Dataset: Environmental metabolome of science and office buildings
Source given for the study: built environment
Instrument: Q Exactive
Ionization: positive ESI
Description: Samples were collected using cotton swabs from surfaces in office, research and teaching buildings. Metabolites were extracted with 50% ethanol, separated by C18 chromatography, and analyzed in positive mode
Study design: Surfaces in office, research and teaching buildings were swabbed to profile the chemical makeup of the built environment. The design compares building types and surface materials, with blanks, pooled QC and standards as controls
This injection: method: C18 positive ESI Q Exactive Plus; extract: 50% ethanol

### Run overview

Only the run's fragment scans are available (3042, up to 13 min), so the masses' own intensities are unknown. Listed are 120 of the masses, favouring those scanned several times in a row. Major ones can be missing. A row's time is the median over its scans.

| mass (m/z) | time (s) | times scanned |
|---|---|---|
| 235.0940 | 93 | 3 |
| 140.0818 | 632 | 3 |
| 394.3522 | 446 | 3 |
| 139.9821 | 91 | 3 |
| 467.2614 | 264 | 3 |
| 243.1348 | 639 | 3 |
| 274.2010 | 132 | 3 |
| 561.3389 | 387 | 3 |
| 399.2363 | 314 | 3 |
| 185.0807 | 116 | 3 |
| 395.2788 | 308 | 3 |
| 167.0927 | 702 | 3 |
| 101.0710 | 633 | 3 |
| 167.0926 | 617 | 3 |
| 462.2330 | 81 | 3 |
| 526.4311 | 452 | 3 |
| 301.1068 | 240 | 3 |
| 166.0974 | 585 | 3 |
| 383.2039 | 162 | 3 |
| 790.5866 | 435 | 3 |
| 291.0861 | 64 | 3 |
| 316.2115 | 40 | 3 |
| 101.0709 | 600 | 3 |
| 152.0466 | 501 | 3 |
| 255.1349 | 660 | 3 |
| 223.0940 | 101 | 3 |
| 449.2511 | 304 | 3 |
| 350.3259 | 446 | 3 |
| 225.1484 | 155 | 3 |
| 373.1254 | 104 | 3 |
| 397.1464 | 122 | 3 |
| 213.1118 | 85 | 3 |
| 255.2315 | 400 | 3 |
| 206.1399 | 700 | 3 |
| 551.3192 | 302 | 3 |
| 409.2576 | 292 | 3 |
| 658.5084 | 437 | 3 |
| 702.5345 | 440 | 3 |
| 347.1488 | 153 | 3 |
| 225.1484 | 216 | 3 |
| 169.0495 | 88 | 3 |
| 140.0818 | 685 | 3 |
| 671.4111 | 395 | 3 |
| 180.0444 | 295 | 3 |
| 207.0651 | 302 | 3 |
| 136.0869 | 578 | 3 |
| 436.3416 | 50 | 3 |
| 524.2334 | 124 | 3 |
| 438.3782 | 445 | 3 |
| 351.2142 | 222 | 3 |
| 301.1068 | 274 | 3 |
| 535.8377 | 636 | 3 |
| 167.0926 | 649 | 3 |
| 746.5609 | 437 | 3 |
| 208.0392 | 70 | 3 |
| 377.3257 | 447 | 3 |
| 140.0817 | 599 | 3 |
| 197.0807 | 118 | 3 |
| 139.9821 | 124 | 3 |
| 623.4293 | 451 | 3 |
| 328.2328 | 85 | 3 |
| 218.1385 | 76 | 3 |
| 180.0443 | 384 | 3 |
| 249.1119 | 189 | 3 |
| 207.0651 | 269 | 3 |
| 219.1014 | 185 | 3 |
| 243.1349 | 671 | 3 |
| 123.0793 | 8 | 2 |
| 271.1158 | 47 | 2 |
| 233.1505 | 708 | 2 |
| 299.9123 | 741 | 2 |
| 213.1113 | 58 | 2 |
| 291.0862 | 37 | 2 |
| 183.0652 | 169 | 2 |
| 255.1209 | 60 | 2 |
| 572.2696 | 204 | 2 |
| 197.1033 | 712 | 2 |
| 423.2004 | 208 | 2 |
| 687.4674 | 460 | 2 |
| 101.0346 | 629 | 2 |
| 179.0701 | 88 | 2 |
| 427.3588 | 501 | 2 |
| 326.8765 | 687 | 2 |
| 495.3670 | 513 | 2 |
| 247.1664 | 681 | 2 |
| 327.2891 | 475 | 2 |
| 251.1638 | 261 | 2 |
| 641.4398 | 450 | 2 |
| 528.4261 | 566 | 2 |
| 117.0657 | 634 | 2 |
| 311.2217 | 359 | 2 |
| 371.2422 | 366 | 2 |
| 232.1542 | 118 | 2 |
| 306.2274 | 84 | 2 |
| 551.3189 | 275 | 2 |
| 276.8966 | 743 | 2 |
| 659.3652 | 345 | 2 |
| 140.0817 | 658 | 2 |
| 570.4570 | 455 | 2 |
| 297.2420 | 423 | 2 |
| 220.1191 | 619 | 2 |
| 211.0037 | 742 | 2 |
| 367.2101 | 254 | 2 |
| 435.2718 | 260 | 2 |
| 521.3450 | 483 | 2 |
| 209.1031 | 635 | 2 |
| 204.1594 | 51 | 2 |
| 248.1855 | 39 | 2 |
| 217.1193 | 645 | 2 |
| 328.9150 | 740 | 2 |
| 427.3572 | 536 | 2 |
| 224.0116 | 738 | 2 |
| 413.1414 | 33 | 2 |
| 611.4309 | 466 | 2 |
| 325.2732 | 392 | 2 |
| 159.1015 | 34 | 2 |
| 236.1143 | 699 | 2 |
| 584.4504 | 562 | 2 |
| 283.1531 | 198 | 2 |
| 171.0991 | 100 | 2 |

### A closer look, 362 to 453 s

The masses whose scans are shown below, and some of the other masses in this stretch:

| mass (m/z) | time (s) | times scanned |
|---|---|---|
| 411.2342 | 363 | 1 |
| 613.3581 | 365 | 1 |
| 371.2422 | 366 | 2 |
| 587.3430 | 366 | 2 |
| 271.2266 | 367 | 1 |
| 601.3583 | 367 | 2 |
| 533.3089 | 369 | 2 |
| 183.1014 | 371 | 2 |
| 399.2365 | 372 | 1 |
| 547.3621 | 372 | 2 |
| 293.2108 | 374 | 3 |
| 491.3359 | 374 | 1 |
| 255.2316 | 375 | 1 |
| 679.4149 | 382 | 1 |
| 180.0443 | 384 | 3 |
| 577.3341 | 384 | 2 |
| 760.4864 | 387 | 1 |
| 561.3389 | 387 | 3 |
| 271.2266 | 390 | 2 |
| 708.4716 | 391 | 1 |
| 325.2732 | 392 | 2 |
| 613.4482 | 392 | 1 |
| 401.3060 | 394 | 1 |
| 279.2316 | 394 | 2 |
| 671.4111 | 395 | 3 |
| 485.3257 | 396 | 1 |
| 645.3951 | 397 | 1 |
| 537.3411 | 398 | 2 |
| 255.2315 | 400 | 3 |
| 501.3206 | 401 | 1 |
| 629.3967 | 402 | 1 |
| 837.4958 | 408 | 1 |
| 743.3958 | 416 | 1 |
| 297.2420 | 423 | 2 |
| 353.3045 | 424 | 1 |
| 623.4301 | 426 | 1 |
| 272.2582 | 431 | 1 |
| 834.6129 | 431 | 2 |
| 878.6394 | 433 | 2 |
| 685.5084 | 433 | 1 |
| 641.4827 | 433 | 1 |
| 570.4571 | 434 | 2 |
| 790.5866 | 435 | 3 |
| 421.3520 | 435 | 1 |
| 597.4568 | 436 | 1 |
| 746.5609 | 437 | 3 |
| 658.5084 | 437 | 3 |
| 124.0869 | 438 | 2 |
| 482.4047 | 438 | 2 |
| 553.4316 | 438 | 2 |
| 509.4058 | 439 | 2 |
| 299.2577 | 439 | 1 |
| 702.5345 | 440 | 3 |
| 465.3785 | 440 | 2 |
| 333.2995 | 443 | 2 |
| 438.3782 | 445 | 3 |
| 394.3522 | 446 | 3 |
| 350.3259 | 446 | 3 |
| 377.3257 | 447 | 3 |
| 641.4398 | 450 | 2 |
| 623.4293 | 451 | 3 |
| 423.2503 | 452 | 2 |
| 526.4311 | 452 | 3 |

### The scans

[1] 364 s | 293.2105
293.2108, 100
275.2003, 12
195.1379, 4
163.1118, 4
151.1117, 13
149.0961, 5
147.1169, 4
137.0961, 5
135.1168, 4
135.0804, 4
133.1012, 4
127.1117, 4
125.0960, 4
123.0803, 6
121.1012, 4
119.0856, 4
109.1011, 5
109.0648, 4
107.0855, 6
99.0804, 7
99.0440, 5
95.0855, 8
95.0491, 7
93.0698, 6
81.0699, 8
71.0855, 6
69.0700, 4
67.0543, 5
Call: Ion formula C18H29O3+; adduct and structure open. Estimated probability 1.00.

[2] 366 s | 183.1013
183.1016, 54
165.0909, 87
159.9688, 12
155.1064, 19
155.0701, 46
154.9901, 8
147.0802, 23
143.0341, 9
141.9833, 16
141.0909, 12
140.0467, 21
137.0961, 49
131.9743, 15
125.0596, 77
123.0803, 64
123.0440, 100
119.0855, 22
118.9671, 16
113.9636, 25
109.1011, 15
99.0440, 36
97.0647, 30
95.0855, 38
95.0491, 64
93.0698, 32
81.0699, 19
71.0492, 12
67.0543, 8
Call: Ion formula C10H15O3+; adduct and structure open. Estimated probability 1.00.

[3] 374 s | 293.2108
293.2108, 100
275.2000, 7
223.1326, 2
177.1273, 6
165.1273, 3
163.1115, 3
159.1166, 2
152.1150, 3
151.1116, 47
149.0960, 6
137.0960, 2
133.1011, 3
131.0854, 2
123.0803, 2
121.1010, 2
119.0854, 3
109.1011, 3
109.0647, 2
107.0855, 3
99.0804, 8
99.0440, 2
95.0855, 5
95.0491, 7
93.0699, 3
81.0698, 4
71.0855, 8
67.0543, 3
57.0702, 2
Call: Ion formula C18H29O3+; adduct and structure open. Estimated probability 1.00.

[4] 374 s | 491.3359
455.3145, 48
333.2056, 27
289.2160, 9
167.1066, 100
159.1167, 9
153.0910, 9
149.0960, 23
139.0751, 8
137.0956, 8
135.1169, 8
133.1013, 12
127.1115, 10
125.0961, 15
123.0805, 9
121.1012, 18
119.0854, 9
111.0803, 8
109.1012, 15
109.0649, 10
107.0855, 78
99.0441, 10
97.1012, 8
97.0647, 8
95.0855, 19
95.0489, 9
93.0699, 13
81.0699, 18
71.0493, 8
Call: Tentative composition C29H47O6+. Estimated probability 0.81.

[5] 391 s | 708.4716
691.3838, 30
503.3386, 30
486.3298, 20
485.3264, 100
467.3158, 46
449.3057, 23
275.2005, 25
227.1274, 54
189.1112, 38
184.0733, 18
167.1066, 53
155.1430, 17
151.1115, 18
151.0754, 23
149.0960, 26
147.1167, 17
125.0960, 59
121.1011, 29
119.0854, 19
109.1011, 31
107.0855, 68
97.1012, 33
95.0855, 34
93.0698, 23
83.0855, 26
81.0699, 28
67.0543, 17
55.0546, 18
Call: Small ions: 167.1066 C10H15O2+, 109.1011 C8H13+, 107.0855 C8H11+, 97.1012 C7H13+, 95.0855 C7H11+. No formula scored well. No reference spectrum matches.

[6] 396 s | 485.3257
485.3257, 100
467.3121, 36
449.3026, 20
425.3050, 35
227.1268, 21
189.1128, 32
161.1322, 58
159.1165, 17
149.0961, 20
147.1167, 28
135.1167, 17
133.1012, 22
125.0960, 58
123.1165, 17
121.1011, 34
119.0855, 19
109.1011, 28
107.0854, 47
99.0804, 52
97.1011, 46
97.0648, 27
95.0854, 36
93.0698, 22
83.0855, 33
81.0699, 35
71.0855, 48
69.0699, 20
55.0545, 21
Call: Fragment formulas: 161.1322 C12H17+, 107.0854 C8H11+, 99.0804 C6H11O+, 97.1011 C7H13+, 95.0854 C7H11+, 71.0855 C5H11+. Ion formula C30H45O5+; adduct and structure open. Estimated probability 1.00.

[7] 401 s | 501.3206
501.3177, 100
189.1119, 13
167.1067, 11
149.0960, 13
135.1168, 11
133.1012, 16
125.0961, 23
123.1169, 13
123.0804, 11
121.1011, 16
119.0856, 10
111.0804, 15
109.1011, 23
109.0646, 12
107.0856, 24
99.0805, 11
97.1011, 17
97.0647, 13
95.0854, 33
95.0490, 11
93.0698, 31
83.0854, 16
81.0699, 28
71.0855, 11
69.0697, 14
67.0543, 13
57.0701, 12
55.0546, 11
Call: Peaks explained: 107.0856 C8H11+, 95.0854 C7H11+, 93.0698 C7H9+, 81.0699 C6H9+. Ion formula C30H45O6+; adduct and structure open. Estimated probability 0.99.

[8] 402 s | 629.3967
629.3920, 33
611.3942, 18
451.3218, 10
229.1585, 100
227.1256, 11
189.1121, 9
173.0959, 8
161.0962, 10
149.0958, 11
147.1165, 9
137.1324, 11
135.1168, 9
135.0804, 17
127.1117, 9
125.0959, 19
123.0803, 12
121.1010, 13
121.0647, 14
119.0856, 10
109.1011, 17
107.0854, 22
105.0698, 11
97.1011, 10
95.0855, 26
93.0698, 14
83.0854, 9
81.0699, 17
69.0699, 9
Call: Small ions: 135.0804 C9H11O+, 109.1011 C8H13+, 107.0854 C8H11+, 95.0855 C7H11+, 81.0699 C6H9+. No formula scored well. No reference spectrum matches.

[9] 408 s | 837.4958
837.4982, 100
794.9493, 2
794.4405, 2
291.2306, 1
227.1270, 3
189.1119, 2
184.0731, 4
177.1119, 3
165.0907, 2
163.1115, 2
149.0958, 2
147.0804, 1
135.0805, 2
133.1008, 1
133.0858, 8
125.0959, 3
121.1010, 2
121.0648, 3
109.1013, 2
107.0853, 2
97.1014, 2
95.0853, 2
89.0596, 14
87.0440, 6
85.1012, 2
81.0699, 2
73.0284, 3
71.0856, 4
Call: Small ions: 133.0858 C6H13O3+, 89.0596 C4H9O2+, 87.0440 C4H7O2+, 73.0284 C3H5O2+, 71.0856 C5H11+. Often a marker: 133.0858 (polyethylene glycol unit), 89.0596 (polyethylene glycol unit); isomers are possible. No formula scored well. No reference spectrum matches.

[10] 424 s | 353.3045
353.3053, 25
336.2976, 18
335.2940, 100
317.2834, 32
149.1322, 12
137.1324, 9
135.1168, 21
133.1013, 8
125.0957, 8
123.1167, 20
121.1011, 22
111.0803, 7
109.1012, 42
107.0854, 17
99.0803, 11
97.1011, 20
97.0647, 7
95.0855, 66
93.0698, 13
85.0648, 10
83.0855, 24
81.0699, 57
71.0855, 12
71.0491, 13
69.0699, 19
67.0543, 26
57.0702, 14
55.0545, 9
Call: Peaks explained: 335.2940 C22H39O2+, 95.0855 C7H11+. Ion formula C22H41O3+; adduct and structure open. Estimated probability 0.99.

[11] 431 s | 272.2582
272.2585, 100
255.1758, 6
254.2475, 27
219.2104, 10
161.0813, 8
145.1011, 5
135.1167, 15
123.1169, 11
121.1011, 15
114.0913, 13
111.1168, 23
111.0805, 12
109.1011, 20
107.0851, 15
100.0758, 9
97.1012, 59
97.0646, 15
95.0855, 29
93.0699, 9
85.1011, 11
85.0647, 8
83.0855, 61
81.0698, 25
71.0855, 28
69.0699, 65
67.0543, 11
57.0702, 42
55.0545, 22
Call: Fragments: 97.1012 C7H13+, 83.0855 C6H11+, 69.0699 C5H9+. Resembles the [M+H]+ spectrum of FA 16:1 (m/z 255.2319); the precursor differs by +H3N. (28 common, 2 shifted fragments) That gives C16H34NO2+. Most simply ammonia added, most simply the ammonium adduct of the same compound, position undetermined. The link is tentative.

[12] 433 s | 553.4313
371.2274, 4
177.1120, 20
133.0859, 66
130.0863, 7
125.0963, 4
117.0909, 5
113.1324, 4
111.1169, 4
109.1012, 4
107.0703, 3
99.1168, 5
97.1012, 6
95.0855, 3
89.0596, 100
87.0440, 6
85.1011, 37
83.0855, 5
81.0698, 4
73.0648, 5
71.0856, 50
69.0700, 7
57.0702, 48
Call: C29H61O9+; most likely C29H60O9 as [M+H]+. No structure assigned. Estimated probability 0.98. Class: Organooxygen compounds.
Ranked candidates for C29H60O9 [M+H]+: CCCCCCCCCCCCCOCCOCCOCCOCCOCCOCCOCCOCCO, p=27%; CCCCCCC(C)CCCCCOCCOCCOCCOCCOCCOCCOCCOCCO (in silico), p=3%; not listed, p=70%

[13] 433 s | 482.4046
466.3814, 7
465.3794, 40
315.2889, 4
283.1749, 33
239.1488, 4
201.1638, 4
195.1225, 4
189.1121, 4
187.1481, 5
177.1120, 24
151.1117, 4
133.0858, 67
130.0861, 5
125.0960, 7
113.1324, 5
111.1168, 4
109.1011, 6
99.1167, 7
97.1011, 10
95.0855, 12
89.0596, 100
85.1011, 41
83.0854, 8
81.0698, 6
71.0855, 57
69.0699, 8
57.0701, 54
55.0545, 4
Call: Fragments: 465.3794 C25H53O7+, 85.1011 C6H13+, 71.0855 C5H11+, 57.0701 C4H9+. C25H56NO7+; most likely C25H52O7 as [M+NH4]+. No structure assigned. Estimated probability 0.98. Class: Organooxygen compounds.

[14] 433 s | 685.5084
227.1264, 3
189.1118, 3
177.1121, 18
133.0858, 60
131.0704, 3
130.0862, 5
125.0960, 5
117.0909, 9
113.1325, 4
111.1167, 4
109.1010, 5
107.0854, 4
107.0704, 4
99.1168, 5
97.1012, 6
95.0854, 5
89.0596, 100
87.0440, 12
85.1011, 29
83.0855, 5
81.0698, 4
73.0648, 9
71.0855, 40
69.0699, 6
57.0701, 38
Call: Ion formula C35H73O12+; adduct and structure open. Estimated probability 0.99. Class: Organooxygen compounds.

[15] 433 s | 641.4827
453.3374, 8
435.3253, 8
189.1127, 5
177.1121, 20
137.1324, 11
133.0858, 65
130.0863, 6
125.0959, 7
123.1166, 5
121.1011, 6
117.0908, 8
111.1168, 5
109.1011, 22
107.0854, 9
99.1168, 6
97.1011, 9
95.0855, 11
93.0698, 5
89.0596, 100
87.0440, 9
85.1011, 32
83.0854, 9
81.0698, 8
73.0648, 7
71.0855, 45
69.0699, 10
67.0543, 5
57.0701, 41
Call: C33H69O11+; most likely C33H68O11 as [M+H]+. No structure assigned. Estimated probability 0.95. Class: Organooxygen compounds.

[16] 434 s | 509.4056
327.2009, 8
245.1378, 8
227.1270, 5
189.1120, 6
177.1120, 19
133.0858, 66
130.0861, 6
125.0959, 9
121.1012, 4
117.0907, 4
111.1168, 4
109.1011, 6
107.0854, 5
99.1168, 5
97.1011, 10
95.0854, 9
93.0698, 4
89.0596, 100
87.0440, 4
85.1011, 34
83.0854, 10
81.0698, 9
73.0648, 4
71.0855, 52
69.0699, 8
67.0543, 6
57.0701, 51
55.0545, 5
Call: Fragments: 97.1011 C7H13+, 85.1011 C6H13+, 71.0855 C5H11+, 57.0701 C4H9+. C27H57O8+; most likely C27H56O8 as [M+H]+. No structure assigned. Estimated probability 0.97. Class: Organooxygen compounds.

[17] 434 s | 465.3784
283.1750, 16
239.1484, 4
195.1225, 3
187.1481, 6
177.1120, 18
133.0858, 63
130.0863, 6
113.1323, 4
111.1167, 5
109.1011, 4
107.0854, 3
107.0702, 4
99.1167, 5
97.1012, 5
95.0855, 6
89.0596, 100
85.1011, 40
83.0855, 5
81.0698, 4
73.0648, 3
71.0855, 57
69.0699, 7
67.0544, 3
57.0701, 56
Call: Appears at about the same time as scan 13, and the two masses fit one molecule, C25H52O7, as [M+NH4]+ there and [M+H]+ here. So this ion is probably C25H53O7+.

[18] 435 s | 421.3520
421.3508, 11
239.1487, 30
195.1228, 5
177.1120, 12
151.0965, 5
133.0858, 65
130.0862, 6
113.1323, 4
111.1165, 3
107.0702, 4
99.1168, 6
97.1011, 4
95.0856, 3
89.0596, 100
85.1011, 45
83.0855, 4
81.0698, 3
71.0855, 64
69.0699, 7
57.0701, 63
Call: Fragments: 85.1011 C6H13+, 71.0855 C5H11+, 57.0701 C4H9+. C23H49O6+; most likely C23H48O6 as [M+H]+. No structure assigned. Estimated probability 0.97. Class: Organooxygen compounds.
Ranked candidates for C23H48O6 [M+H]+: 2-[2-[2-[2-(2-tridecoxyethoxy)ethoxy]ethoxy]ethoxy]ethanol, CCCCCCCCCCCCCOCCOCCOCCOCCOCCO, p=48%; not listed, p=52%

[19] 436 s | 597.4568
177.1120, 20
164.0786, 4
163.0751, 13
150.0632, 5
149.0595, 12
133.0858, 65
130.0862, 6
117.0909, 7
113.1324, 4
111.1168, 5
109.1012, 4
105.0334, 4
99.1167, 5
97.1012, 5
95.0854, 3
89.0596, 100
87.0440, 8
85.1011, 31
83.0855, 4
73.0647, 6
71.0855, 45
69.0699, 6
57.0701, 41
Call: Assigned product ions: 133.0858 C6H13O3+, 89.0596 C4H9O2+. Ion formula C31H65O10+; adduct and structure open. Estimated probability 0.99. Class: Organooxygen compounds.

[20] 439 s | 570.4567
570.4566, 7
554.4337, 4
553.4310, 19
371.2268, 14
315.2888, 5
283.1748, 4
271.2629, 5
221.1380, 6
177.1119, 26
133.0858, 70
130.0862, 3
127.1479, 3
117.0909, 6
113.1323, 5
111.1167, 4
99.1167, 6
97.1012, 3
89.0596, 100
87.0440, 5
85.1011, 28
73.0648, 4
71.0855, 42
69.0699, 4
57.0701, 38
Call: Appears at about the same time as scan 12, and the two masses fit one molecule, C29H60O9, as [M+H]+ there and [M+NH4]+ here. Mass differences fit NH3 to 553.4310. [M+NH4]+ of C29H60O9; a weak lead is CCCCCCCCCCCCCOCCOCCOCCOCCOCCOCCOCCOCCO or something close to it. Estimated probability 0.52. Class: Organooxygen compounds.
Ranked candidates for C29H60O9 [M+NH4]+: CCCCCCCCCCCCCOCCOCCOCCOCCOCCOCCOCCOCCO, p=41%; CC(C)CCCCCCCCCCOCCOCCOCCOCCOCCOCCOCCOCCO, p=10%; not listed, p=49%

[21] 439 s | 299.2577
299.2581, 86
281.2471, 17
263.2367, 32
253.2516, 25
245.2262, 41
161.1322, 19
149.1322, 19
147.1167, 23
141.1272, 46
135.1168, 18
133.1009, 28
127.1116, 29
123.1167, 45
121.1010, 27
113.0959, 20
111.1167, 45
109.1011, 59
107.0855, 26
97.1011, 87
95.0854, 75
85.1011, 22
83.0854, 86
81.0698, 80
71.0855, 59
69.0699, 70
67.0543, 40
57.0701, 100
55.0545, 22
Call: Fragments: 97.1011 C7H13+, 83.0854 C6H11+, 81.0698 C6H9+, 57.0701 C4H9+. Ion formula C18H35O3+; adduct and structure open. Estimated probability 1.00. Class: Fatty Acyls.

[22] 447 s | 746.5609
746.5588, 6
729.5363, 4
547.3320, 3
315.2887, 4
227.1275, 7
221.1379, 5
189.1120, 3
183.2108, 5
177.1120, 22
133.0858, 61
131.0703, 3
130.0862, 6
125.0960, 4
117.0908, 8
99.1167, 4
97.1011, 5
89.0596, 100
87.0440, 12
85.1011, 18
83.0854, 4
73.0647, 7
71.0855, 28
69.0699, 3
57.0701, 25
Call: C37H80NO13+; most likely C37H76O13 as [M+NH4]+. No structure assigned. Estimated probability 0.96. Class: Organooxygen compounds.

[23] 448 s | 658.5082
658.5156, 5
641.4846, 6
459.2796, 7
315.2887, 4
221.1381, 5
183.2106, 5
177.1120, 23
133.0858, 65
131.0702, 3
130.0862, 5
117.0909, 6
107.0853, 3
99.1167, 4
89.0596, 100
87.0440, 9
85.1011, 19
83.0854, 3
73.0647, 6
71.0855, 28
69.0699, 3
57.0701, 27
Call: This mass peaks at the same time as that of scan 15, and the two masses fit one molecule, C33H68O11, as [M+H]+ there and [M+NH4]+ here. That would make the ion C33H72NO11+.

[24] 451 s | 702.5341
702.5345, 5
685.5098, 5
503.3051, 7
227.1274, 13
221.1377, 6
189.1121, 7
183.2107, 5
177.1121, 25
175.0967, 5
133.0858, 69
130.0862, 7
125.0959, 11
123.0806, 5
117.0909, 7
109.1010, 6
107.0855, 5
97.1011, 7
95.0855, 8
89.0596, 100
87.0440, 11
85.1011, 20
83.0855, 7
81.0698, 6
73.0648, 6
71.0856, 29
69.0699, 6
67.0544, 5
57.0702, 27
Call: C35H76NO12+; most likely C35H72O12 as [M+NH4]+. No structure assigned. Estimated probability 0.92. Class: Organooxygen compounds.

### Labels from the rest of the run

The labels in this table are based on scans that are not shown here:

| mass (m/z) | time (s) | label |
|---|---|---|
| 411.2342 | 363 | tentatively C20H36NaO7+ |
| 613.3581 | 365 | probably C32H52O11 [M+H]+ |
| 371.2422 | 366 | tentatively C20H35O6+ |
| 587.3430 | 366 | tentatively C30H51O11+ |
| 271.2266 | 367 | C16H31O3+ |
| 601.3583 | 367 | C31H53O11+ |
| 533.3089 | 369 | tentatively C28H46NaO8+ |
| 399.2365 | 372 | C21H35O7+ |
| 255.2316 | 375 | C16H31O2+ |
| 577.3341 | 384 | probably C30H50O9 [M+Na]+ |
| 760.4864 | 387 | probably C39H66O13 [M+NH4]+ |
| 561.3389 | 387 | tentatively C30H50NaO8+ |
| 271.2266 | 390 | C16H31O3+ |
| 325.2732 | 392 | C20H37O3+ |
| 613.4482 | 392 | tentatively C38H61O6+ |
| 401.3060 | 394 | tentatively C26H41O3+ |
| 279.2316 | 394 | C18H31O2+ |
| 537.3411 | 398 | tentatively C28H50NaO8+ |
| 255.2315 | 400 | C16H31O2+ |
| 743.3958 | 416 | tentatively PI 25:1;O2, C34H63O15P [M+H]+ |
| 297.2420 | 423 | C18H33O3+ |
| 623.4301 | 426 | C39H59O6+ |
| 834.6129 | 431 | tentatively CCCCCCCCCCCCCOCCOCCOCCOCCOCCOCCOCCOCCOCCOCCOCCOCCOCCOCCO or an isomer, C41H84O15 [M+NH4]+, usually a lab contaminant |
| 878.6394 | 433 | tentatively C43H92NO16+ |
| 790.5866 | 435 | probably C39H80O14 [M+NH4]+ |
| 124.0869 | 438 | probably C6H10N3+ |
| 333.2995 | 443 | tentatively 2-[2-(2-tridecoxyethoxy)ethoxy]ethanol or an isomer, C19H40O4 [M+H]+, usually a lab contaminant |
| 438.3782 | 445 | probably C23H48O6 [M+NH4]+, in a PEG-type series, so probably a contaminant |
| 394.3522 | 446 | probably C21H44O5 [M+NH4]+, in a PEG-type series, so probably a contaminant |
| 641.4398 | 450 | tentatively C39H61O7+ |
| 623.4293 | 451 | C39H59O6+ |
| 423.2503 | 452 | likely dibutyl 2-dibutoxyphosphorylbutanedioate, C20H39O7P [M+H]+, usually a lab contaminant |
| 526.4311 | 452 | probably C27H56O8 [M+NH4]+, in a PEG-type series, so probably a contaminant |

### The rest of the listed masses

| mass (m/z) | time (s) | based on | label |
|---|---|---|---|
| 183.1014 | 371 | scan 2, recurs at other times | C10H15O3+ (perhaps background, or a peak's tail) |
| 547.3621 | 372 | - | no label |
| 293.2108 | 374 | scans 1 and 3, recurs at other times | C18H29O3+ (perhaps background, or a peak's tail) |
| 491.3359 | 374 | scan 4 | tentatively C29H47O6+ |
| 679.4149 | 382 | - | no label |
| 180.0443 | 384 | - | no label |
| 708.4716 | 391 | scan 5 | no label |
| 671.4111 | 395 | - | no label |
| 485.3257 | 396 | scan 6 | C30H45O5+ |
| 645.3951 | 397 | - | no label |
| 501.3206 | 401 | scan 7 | C30H45O6+ |
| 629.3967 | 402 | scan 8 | no label |
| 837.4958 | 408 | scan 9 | no label |
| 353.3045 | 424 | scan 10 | C22H41O3+ |
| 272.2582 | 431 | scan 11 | C16H34NO2+ |
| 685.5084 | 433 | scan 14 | C35H73O12+ |
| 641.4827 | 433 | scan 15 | probably C33H68O11 [M+H]+ |
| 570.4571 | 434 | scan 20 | tentatively CCCCCCCCCCCCCOCCOCCOCCOCCOCCOCCOCCOCCO or an isomer, C29H60O9 [M+NH4]+, usually a lab contaminant |
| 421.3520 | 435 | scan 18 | probably C23H48O6 [M+H]+, in a PEG-type series, so probably a contaminant |
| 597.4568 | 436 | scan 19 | C31H65O10+ |
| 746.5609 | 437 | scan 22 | probably C37H76O13 [M+NH4]+ |
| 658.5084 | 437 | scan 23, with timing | probably [M+NH4]+ of the molecule that gives 641.4827 (C33H68O11) |
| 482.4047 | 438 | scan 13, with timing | probably [M+NH4]+ of the molecule that gives 465.3785 (C25H52O7), in a PEG-type series, so probably a contaminant |
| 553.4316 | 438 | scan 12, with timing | probably [M+H]+ of the molecule that gives 570.4571 (tentatively CCCCCCCCCCCCCOCCOCCOCCOCCOCCOCCOCCOCCO or an isomer), usually a lab contaminant |
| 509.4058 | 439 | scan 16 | probably C27H56O8 [M+H]+, in a PEG-type series, so probably a contaminant |
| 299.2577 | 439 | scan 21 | C18H35O3+ |
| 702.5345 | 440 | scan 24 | probably C35H72O12 [M+NH4]+ |
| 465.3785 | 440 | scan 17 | probably C25H52O7 [M+H]+, in a PEG-type series, so probably a contaminant |
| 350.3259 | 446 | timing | probably [M+NH4]+ of the molecule that gives 333.2995 (tentatively 2-[2-(2-tridecoxyethoxy)ethoxy]ethanol or an isomer), usually a lab contaminant |
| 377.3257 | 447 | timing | probably [M+H]+ of the molecule that gives 394.3522 (C21H44O5), in a PEG-type series, so probably a contaminant |

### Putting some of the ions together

- At 433 s, 2 masses probably come from one molecule, C33H68O11: 641.4827 [M+H]+ and 658.5084 [M+NH4]+.
- At 434 s, 2 masses probably come from one molecule, tentatively CCCCCCCCCCCCCOCCOCCOCCOCCOCCOCCOCCOCCO or an isomer (C29H60O9), usually a lab contaminant: 570.4571 [M+NH4]+ and 553.4316 [M+H]+.
- At 440 s, 2 masses probably come from one molecule, C25H52O7, in a PEG-type series, so probably a contaminant: 465.3785 [M+H]+ and 482.4047 [M+NH4]+.
- At 443 s, 2 masses probably come from one molecule, tentatively 2-[2-(2-tridecoxyethoxy)ethoxy]ethanol or an isomer (C19H40O4), usually a lab contaminant: 333.2995 [M+H]+ and 350.3259 [M+NH4]+.
- At 446 s, 2 masses probably come from one molecule, C21H44O5, in a PEG-type series, so probably a contaminant: 394.3522 [M+NH4]+ and 377.3257 [M+H]+.